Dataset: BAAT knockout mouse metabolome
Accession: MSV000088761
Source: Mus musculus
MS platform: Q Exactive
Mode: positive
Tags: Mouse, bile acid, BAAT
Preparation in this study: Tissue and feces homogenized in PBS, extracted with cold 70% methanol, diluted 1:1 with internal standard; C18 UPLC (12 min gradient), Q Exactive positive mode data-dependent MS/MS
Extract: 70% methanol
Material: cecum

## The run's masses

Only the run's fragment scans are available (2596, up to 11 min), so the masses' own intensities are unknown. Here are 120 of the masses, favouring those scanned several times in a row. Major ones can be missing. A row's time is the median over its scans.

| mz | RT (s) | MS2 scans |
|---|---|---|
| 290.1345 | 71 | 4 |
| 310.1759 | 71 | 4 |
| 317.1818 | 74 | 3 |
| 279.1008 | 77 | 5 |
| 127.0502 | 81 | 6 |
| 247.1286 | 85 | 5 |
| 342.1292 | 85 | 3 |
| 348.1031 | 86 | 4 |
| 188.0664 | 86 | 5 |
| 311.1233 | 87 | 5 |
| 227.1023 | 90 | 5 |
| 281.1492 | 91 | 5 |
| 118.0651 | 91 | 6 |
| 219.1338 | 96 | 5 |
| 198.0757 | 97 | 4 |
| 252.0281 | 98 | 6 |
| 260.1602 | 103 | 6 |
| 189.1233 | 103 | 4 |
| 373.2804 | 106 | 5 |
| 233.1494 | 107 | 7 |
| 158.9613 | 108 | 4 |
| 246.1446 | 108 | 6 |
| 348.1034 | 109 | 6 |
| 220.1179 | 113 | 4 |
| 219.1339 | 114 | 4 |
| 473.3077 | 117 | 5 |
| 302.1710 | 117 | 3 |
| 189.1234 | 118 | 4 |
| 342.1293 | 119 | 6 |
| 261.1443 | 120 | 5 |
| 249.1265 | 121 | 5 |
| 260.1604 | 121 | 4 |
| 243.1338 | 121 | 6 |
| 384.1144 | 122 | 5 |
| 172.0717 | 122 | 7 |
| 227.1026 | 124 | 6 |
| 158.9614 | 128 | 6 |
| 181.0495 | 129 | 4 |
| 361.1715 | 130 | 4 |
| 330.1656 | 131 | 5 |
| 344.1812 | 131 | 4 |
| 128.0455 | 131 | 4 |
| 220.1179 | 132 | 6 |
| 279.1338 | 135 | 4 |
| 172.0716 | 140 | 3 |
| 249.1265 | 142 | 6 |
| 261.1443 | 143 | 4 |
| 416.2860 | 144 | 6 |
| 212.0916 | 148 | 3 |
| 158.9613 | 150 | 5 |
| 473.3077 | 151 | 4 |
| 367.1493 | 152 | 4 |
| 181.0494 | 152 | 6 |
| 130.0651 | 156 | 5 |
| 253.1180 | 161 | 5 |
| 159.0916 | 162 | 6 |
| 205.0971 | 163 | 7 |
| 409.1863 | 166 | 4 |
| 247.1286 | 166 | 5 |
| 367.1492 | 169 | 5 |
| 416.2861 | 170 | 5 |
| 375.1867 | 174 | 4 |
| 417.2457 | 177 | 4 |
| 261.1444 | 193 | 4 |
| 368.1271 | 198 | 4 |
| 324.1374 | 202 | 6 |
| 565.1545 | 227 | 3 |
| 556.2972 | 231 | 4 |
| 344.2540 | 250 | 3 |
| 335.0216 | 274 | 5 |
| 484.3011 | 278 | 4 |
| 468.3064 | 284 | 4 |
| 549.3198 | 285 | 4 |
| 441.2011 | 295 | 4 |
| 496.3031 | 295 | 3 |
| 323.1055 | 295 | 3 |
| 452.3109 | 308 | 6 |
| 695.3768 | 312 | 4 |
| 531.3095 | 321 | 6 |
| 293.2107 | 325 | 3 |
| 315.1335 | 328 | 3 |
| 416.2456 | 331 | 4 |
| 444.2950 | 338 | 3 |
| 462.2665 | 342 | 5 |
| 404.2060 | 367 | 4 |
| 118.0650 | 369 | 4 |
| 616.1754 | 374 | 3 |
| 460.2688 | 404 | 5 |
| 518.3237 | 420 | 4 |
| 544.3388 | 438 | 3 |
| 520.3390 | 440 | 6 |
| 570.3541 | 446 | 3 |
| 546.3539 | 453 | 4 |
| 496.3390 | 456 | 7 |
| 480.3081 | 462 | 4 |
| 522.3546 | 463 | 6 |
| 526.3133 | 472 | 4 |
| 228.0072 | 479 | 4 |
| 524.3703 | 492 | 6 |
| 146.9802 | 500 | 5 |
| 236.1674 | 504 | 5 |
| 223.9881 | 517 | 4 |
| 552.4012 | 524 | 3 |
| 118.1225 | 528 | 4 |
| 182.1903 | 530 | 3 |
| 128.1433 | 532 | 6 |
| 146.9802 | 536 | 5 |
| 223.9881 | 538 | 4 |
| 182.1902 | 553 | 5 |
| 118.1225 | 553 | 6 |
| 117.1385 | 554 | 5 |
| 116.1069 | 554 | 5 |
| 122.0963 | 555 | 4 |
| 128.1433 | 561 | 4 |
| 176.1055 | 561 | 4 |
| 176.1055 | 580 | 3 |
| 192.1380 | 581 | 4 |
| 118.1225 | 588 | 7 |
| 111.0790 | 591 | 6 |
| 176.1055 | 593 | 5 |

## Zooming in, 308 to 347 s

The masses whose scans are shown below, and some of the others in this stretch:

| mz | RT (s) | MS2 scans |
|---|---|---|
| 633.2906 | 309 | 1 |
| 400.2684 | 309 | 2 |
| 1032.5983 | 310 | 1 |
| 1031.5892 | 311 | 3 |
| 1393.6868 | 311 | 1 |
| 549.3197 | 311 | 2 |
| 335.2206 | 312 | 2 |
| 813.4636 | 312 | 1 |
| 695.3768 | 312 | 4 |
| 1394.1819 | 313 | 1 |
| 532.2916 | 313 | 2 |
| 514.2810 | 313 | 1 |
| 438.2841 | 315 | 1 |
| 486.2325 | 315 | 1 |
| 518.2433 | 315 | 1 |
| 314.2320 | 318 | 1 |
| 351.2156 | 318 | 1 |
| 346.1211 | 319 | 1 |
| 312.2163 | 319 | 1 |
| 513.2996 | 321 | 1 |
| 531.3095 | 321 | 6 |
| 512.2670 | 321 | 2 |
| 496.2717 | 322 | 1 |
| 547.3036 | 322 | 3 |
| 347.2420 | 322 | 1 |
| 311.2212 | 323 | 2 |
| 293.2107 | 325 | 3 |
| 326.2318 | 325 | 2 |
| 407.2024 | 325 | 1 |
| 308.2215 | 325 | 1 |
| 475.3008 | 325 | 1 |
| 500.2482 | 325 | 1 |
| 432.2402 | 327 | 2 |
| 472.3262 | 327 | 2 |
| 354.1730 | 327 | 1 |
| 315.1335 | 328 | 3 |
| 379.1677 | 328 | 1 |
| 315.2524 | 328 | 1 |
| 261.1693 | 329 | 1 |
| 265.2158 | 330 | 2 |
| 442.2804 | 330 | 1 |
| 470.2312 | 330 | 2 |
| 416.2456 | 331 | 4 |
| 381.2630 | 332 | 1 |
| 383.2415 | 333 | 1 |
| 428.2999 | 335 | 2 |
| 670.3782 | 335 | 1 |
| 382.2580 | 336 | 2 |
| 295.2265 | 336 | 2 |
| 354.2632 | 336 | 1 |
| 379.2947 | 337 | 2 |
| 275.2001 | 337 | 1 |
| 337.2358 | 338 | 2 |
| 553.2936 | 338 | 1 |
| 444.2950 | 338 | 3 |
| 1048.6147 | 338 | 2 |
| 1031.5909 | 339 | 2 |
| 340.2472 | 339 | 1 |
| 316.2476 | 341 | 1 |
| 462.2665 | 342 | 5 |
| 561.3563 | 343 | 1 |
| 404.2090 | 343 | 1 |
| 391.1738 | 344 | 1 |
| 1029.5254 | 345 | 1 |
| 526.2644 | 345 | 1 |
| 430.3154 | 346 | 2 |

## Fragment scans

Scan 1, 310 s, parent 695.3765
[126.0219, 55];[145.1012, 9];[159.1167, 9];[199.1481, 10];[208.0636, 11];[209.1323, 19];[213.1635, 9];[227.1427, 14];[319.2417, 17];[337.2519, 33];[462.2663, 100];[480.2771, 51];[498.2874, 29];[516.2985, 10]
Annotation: Composition C32H59N2O12S+; not identified further. Likely class: Steroids and steroid derivatives.

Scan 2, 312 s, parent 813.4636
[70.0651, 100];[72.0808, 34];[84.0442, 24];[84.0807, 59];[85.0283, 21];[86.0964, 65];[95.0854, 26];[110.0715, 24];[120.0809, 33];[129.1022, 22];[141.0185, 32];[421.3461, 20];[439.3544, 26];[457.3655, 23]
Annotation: Small ions: 120.0809 C8H10N+, 86.0964 C5H12N+, 84.0807 C5H10N+, 72.0808 C4H10N+, 70.0651 C4H8N+. Possible markers: 120.0809 (phenylalanine immonium), 84.0807 (lysine or pipecolate immonium), 70.0651 (proline immonium).

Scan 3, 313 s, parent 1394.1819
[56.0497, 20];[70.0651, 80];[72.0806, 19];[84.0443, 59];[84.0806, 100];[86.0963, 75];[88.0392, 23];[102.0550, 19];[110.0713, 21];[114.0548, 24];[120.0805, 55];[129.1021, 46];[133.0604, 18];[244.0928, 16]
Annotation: Small ions: 120.0805 C8H10N+, 86.0963 C5H12N+, 84.0806 C5H10N+, 84.0443 C4H6NO+, 70.0651 C4H8N+. Possible markers: 120.0805 (phenylalanine immonium), 86.0963 (leucine or isoleucine immonium), 84.0806 (lysine or pipecolate immonium).

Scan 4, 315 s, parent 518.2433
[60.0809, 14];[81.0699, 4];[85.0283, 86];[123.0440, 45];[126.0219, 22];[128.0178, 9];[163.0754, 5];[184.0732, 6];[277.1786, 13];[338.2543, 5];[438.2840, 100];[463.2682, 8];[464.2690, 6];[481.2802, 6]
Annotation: Ion C24H40NO9S+, likely [M+H]+ of C24H39NO9S; structure open. Likely class: Fatty Acyls.
Structure candidates for C24H39NO9S [M+H]+, most likely first: C[N+](C)(C)CC(CC(=O)[O-])OC(=O)CCCCCCCCCCc1cc(O)cc(OS(=O)(=O)O)c1 (in silico) (0.16) | none of these (0.84)

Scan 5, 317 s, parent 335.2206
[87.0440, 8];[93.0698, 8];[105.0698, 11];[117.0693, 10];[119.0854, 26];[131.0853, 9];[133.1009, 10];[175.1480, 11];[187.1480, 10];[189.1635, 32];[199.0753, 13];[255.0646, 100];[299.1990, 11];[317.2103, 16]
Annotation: Composition C20H31O4+; not identified further.

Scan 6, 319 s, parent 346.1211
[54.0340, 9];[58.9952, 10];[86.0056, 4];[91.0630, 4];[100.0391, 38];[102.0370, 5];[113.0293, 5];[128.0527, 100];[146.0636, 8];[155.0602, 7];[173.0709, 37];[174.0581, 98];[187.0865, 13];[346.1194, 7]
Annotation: Formula candidates: C17H20N3O3S+ 0.87. If right, neutral C17H19N3O3S, [M+H]+. Small ions: 100.0391 C4H6NO2+, 54.0340 C3H4N+.

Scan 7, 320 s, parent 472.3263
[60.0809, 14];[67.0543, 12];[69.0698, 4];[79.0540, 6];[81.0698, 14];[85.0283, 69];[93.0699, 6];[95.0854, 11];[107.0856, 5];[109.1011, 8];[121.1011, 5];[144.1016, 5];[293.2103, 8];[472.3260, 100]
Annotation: Ion C25H46NO7+, likely [M+H]+ of C25H45NO7; structure open. Likely class: Fatty Acyls.

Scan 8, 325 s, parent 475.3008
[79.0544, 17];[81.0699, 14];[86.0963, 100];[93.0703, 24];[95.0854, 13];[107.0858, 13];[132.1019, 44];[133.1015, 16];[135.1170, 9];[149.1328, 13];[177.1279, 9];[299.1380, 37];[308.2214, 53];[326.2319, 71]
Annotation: Ion C23H43N2O8+, likely [M+NH4]+ of C23H39NO8; structure open. Likely class: Carboxylic acids and derivatives.
Structure candidates for C23H39NO8 [M+NH4]+, most likely first: CCC=CCC1C(CC(=O)NC(C(=O)O)C(C)CC)CCC1OC1OCC(O)C(O)C1O (in silico) (0.10) | none of these (0.90)

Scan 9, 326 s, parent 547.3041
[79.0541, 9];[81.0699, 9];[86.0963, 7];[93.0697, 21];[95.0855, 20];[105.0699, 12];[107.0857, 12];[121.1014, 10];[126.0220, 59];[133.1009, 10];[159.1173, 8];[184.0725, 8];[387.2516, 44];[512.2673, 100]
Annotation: Formula candidates: C26H47N2O8S+ 0.38. Losses from the precursor: H2O + NH3 to 512.2673. Small ions: 133.1009 C10H13+, 107.0857 C8H11+, 105.0699 C8H9+, 95.0855 C7H11+, 93.0697 C7H9+.

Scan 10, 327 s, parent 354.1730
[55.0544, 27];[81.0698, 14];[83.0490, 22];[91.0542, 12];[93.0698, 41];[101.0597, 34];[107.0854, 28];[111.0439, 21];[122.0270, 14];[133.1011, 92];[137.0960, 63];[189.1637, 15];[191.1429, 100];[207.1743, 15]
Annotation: Ion C18H28NO4S+, likely [M+H]+ of C18H27NO4S; structure open.

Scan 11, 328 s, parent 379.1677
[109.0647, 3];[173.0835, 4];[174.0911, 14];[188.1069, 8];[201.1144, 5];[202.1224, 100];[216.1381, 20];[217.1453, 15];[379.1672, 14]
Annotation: Formula candidates: C19H27N2O4S+ 0.71. If right, neutral C19H26N2O4S, [M+H]+.

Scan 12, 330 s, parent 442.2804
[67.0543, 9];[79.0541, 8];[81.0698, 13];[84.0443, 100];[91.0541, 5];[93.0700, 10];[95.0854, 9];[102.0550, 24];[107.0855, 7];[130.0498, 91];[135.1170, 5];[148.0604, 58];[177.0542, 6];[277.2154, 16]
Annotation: Ion C23H40NO7+, likely [M+H]+ of C23H39NO7; structure open. Likely class: Carboxylic acids and derivatives.

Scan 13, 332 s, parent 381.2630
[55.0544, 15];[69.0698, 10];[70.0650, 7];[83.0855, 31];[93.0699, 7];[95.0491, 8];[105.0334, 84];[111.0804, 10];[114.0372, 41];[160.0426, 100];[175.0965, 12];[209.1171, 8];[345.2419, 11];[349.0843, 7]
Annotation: Tentative composition C22H37O5+. A better scan would help confirm this.

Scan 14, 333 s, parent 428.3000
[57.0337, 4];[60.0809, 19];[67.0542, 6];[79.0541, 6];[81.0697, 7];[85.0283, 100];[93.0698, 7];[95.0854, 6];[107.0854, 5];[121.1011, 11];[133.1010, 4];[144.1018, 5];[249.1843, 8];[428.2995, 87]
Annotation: Lipid: CAR 16:2;O2 (C23H41NO6, [M+H]+).

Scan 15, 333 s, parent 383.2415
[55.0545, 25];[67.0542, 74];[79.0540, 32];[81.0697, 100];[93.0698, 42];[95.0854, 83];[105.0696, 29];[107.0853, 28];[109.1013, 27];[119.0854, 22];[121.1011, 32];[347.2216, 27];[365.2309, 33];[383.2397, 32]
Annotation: Composition C21H35O6+; not identified further. Likely class: Prenol lipids. A better scan would help confirm this.

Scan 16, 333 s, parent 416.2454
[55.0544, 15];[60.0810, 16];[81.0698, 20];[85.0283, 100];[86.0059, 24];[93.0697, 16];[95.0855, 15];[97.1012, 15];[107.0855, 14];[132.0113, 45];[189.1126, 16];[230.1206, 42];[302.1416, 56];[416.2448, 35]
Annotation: Tentative composition C21H38NO5S+. Another ion of the same compound would help confirm this.

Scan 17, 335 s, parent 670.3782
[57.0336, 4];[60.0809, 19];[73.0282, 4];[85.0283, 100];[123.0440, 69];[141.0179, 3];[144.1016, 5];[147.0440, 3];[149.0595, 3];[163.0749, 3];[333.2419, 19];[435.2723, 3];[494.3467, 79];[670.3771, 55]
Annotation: Ion C34H56NO12+, likely [M+H]+ of C34H55NO12; structure open. Likely class: Fatty Acyls.
Structure candidates for C34H55NO12 [M+H]+, most likely first: C[N+](C)(C)CC(CC(=O)[O-])OC(=O)CCCCCCCCCCCCCCc1cc(O)cc(OC2OC(C(=O)O)C(O)C(O)C2O)c1 (in silico) (0.22) | none of these (0.78)

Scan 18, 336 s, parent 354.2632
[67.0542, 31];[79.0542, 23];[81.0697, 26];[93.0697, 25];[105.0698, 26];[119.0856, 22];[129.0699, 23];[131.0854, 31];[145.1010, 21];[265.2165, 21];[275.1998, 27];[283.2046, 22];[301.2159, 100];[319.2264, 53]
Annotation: Composition C20H36NO4+; not identified further.
Structure candidates for C20H32O4 [M+NH4]+, most likely first: Prostaglandin F2-alpha 1,9-lactone, CCCCCC(O)C=CC1C(O)CC2OC(=O)CCCC=CCC21 (0.08) | Prostaglandin F2-alpha 1,15-lactone, CCCCCC1C=CC2C(O)CC(O)C2CC=CCCCC(=O)O1 (0.05) | Prostaglandin F2-alpha 1,11-lactone, CCCCCC(O)C=CC1C2CC(O)C1CC=CCCCC(=O)O2 (0.03) | none of these (0.84)

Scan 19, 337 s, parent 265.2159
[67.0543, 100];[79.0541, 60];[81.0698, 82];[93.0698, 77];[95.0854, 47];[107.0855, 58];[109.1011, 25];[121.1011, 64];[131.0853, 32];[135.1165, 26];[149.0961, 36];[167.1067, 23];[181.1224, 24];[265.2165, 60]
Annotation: Composition C17H29O2+; not identified further. Likely class: Fatty Acyls.

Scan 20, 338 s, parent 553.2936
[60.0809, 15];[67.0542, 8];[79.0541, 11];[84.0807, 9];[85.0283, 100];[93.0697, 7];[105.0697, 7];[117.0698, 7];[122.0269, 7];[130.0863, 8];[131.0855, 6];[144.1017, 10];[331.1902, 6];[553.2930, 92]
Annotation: Formula candidates: C28H45N2O7S+ 0.64. Small ions: 144.1017 C7H14NO2+, 85.0283 C4H5O2+, 84.0807 C5H10N+, 79.0541 C6H7+, 60.0809 C3H10N+. Possible markers: 85.0283 (the acylcarnitine marker).

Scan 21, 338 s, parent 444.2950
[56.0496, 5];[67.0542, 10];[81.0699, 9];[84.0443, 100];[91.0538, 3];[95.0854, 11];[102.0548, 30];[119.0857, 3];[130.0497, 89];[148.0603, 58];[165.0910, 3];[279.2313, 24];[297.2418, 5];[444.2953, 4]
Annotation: [M+H]+ of C23H41NO7; a weak lead is 2-(17-carboxyheptadecanoylamino)pentanedioic acid, O=C(O)CCCCCCCCCCCCCCCCC(=O)NC(CCC(=O)O)C(=O)O or something close to it. Likely class: Carboxylic acids and derivatives.
Structure candidates for C23H41NO7 [M+H]+, most likely first: 2-(17-carboxyheptadecanoylamino)pentanedioic acid, O=C(O)CCCCCCCCCCCCCCCCC(=O)NC(CCC(=O)O)C(=O)O (0.17) | O=C(O)CCC(NC(=O)CCCCCCCC1OC1CCCCCCCCO)C(=O)O (in silico) (0.05) | CCCCCCC(O)CC1OC1CCCCCCCC(=O)NC(CCC(=O)O)C(=O)O (in silico) (0.04) | none of these (0.74)

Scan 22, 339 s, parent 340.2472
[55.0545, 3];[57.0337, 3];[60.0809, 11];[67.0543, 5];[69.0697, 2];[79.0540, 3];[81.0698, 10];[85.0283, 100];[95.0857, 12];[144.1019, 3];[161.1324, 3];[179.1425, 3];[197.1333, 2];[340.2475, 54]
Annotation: [M+H]+ of CAR 12:2, C19H33NO4 (rule-based lipid annotation).

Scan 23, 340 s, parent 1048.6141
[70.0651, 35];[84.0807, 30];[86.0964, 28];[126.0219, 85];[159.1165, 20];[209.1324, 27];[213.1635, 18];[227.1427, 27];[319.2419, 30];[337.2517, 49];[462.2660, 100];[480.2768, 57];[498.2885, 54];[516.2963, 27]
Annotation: Composition C52H94N3O14S2+; not identified further. Another ion of the same compound would help confirm this.

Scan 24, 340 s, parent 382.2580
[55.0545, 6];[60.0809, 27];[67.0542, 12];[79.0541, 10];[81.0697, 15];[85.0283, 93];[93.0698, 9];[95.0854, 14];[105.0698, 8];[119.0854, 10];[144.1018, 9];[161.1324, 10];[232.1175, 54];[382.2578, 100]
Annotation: [M+H]+ of CAR 14:3;O, C21H35NO5 (rule-based lipid annotation).

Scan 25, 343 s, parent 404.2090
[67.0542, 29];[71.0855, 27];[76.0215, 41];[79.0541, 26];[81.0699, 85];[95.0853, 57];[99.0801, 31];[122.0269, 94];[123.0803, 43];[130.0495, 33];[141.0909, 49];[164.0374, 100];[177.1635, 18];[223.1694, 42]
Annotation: Ion C19H34NO6S+, likely [M+H]+ of C19H33NO6S; structure open. Likely class: Carboxylic acids and derivatives.

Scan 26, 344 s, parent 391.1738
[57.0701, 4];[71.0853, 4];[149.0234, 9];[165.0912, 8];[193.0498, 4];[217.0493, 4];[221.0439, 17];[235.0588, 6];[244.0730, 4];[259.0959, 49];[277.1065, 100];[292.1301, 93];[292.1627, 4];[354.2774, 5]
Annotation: Ion C21H27O7+, likely [M+H]+ of C21H26O7; structure open.

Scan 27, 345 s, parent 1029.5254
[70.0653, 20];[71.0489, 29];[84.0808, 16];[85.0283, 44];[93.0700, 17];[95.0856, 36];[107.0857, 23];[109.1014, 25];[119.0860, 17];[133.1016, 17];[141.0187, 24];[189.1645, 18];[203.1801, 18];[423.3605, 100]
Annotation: Small ions: 109.1014 C8H13+, 107.0857 C8H11+, 95.0856 C7H11+, 85.0283 C4H5O2+, 71.0489 C4H7O+.

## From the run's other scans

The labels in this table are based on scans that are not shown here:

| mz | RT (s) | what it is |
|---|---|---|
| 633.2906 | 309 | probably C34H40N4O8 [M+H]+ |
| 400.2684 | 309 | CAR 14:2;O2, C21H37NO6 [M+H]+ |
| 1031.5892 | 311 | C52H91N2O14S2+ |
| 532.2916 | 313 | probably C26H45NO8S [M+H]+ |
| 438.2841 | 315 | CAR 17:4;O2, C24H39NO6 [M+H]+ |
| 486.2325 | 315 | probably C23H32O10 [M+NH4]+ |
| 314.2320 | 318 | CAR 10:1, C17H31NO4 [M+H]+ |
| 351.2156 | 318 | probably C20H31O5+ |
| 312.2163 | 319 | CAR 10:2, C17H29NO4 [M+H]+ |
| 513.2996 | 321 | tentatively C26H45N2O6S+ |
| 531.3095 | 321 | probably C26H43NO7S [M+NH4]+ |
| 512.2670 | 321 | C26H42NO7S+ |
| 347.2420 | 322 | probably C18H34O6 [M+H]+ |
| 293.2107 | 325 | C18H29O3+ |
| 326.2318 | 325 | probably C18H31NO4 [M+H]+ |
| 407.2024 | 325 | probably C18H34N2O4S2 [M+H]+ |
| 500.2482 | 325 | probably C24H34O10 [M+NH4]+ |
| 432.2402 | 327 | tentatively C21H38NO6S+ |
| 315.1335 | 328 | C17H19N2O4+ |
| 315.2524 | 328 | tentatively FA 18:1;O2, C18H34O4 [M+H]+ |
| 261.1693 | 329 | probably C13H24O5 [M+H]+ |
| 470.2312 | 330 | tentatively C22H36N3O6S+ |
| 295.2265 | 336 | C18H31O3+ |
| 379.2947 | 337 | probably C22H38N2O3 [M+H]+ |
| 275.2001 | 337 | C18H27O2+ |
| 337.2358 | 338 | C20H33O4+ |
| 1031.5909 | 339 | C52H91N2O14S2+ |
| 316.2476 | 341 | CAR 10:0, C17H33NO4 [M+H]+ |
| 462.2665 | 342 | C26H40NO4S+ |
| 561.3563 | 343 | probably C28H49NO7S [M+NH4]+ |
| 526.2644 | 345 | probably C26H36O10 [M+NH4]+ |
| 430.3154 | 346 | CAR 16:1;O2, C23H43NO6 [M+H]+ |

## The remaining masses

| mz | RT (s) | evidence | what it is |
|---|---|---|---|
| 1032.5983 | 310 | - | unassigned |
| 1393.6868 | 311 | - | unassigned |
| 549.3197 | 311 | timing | probably [M+NH4]+ of the molecule that gives 532.2916 (C26H45NO8S) |
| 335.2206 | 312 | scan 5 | probably C20H31O4+ |
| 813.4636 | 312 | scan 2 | unassigned |
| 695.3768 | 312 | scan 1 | C32H59N2O12S+ |
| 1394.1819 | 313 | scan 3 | unassigned |
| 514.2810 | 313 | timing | probably [M+H-H2O]+ of the molecule that gives 532.2916 (C26H45NO8S) |
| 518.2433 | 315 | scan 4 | probably C24H39NO9S [M+H]+ |
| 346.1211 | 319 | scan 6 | unassigned |
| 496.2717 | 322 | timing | probably [M+H-H2O]+ of the molecule that gives 531.3095 (C26H43NO7S) |
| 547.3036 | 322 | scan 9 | unassigned |
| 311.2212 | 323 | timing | probably [M+H-2H2O]+ of the molecule that gives 347.2420 (C18H34O6) |
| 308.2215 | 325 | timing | probably [M+H-H2O]+ of the molecule that gives 326.2318 (C18H31NO4) |
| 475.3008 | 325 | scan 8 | probably C23H39NO8 [M+NH4]+ |
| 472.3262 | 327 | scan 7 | probably C25H45NO7 [M+H]+ |
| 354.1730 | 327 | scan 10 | probably C18H27NO4S [M+H]+ |
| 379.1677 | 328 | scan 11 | unassigned |
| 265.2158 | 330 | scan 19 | C17H29O2+ |
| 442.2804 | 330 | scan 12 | probably C23H39NO7 [M+H]+ |
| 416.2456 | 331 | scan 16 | tentatively C21H38NO5S+ |
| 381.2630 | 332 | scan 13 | tentatively C22H37O5+ |
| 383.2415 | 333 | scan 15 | probably C21H35O6+ |
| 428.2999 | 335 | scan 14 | CAR 16:2;O2, C23H41NO6 [M+H]+ |
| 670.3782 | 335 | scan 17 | probably C34H55NO12 [M+H]+ |
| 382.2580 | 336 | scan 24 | CAR 14:3;O, C21H35NO5 [M+H]+ |
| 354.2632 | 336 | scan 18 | C20H36NO4+ |
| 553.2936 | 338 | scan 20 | unassigned |
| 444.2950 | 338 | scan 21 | tentatively 2-(17-carboxyheptadecanoylamino)pentanedioic acid or an isomer, C23H41NO7 [M+H]+ |
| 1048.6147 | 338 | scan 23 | probably C52H94N3O14S2+ |
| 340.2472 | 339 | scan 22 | CAR 12:2, C19H33NO4 [M+H]+ |
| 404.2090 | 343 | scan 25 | probably C19H33NO6S [M+H]+ |
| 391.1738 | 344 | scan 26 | probably C21H26O7 [M+H]+ |
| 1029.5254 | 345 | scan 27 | unassigned |

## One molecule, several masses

- At 313 s, 3 masses probably come from one molecule, C26H45NO8S: 532.2916 [M+H]+, 549.3197 [M+NH4]+ and 514.2810 [M+H-H2O]+.
- At 321 s, 2 masses probably come from one molecule, C26H43NO7S: 531.3095 [M+NH4]+ and 496.2717 [M+H-H2O]+.
- At 322 s, 2 masses probably come from one molecule, C18H34O6: 347.2420 [M+H]+ and 311.2212 [M+H-2H2O]+.
- At 325 s, 2 masses probably come from one molecule, C18H31NO4: 326.2318 [M+H]+ and 308.2215 [M+H-H2O]+.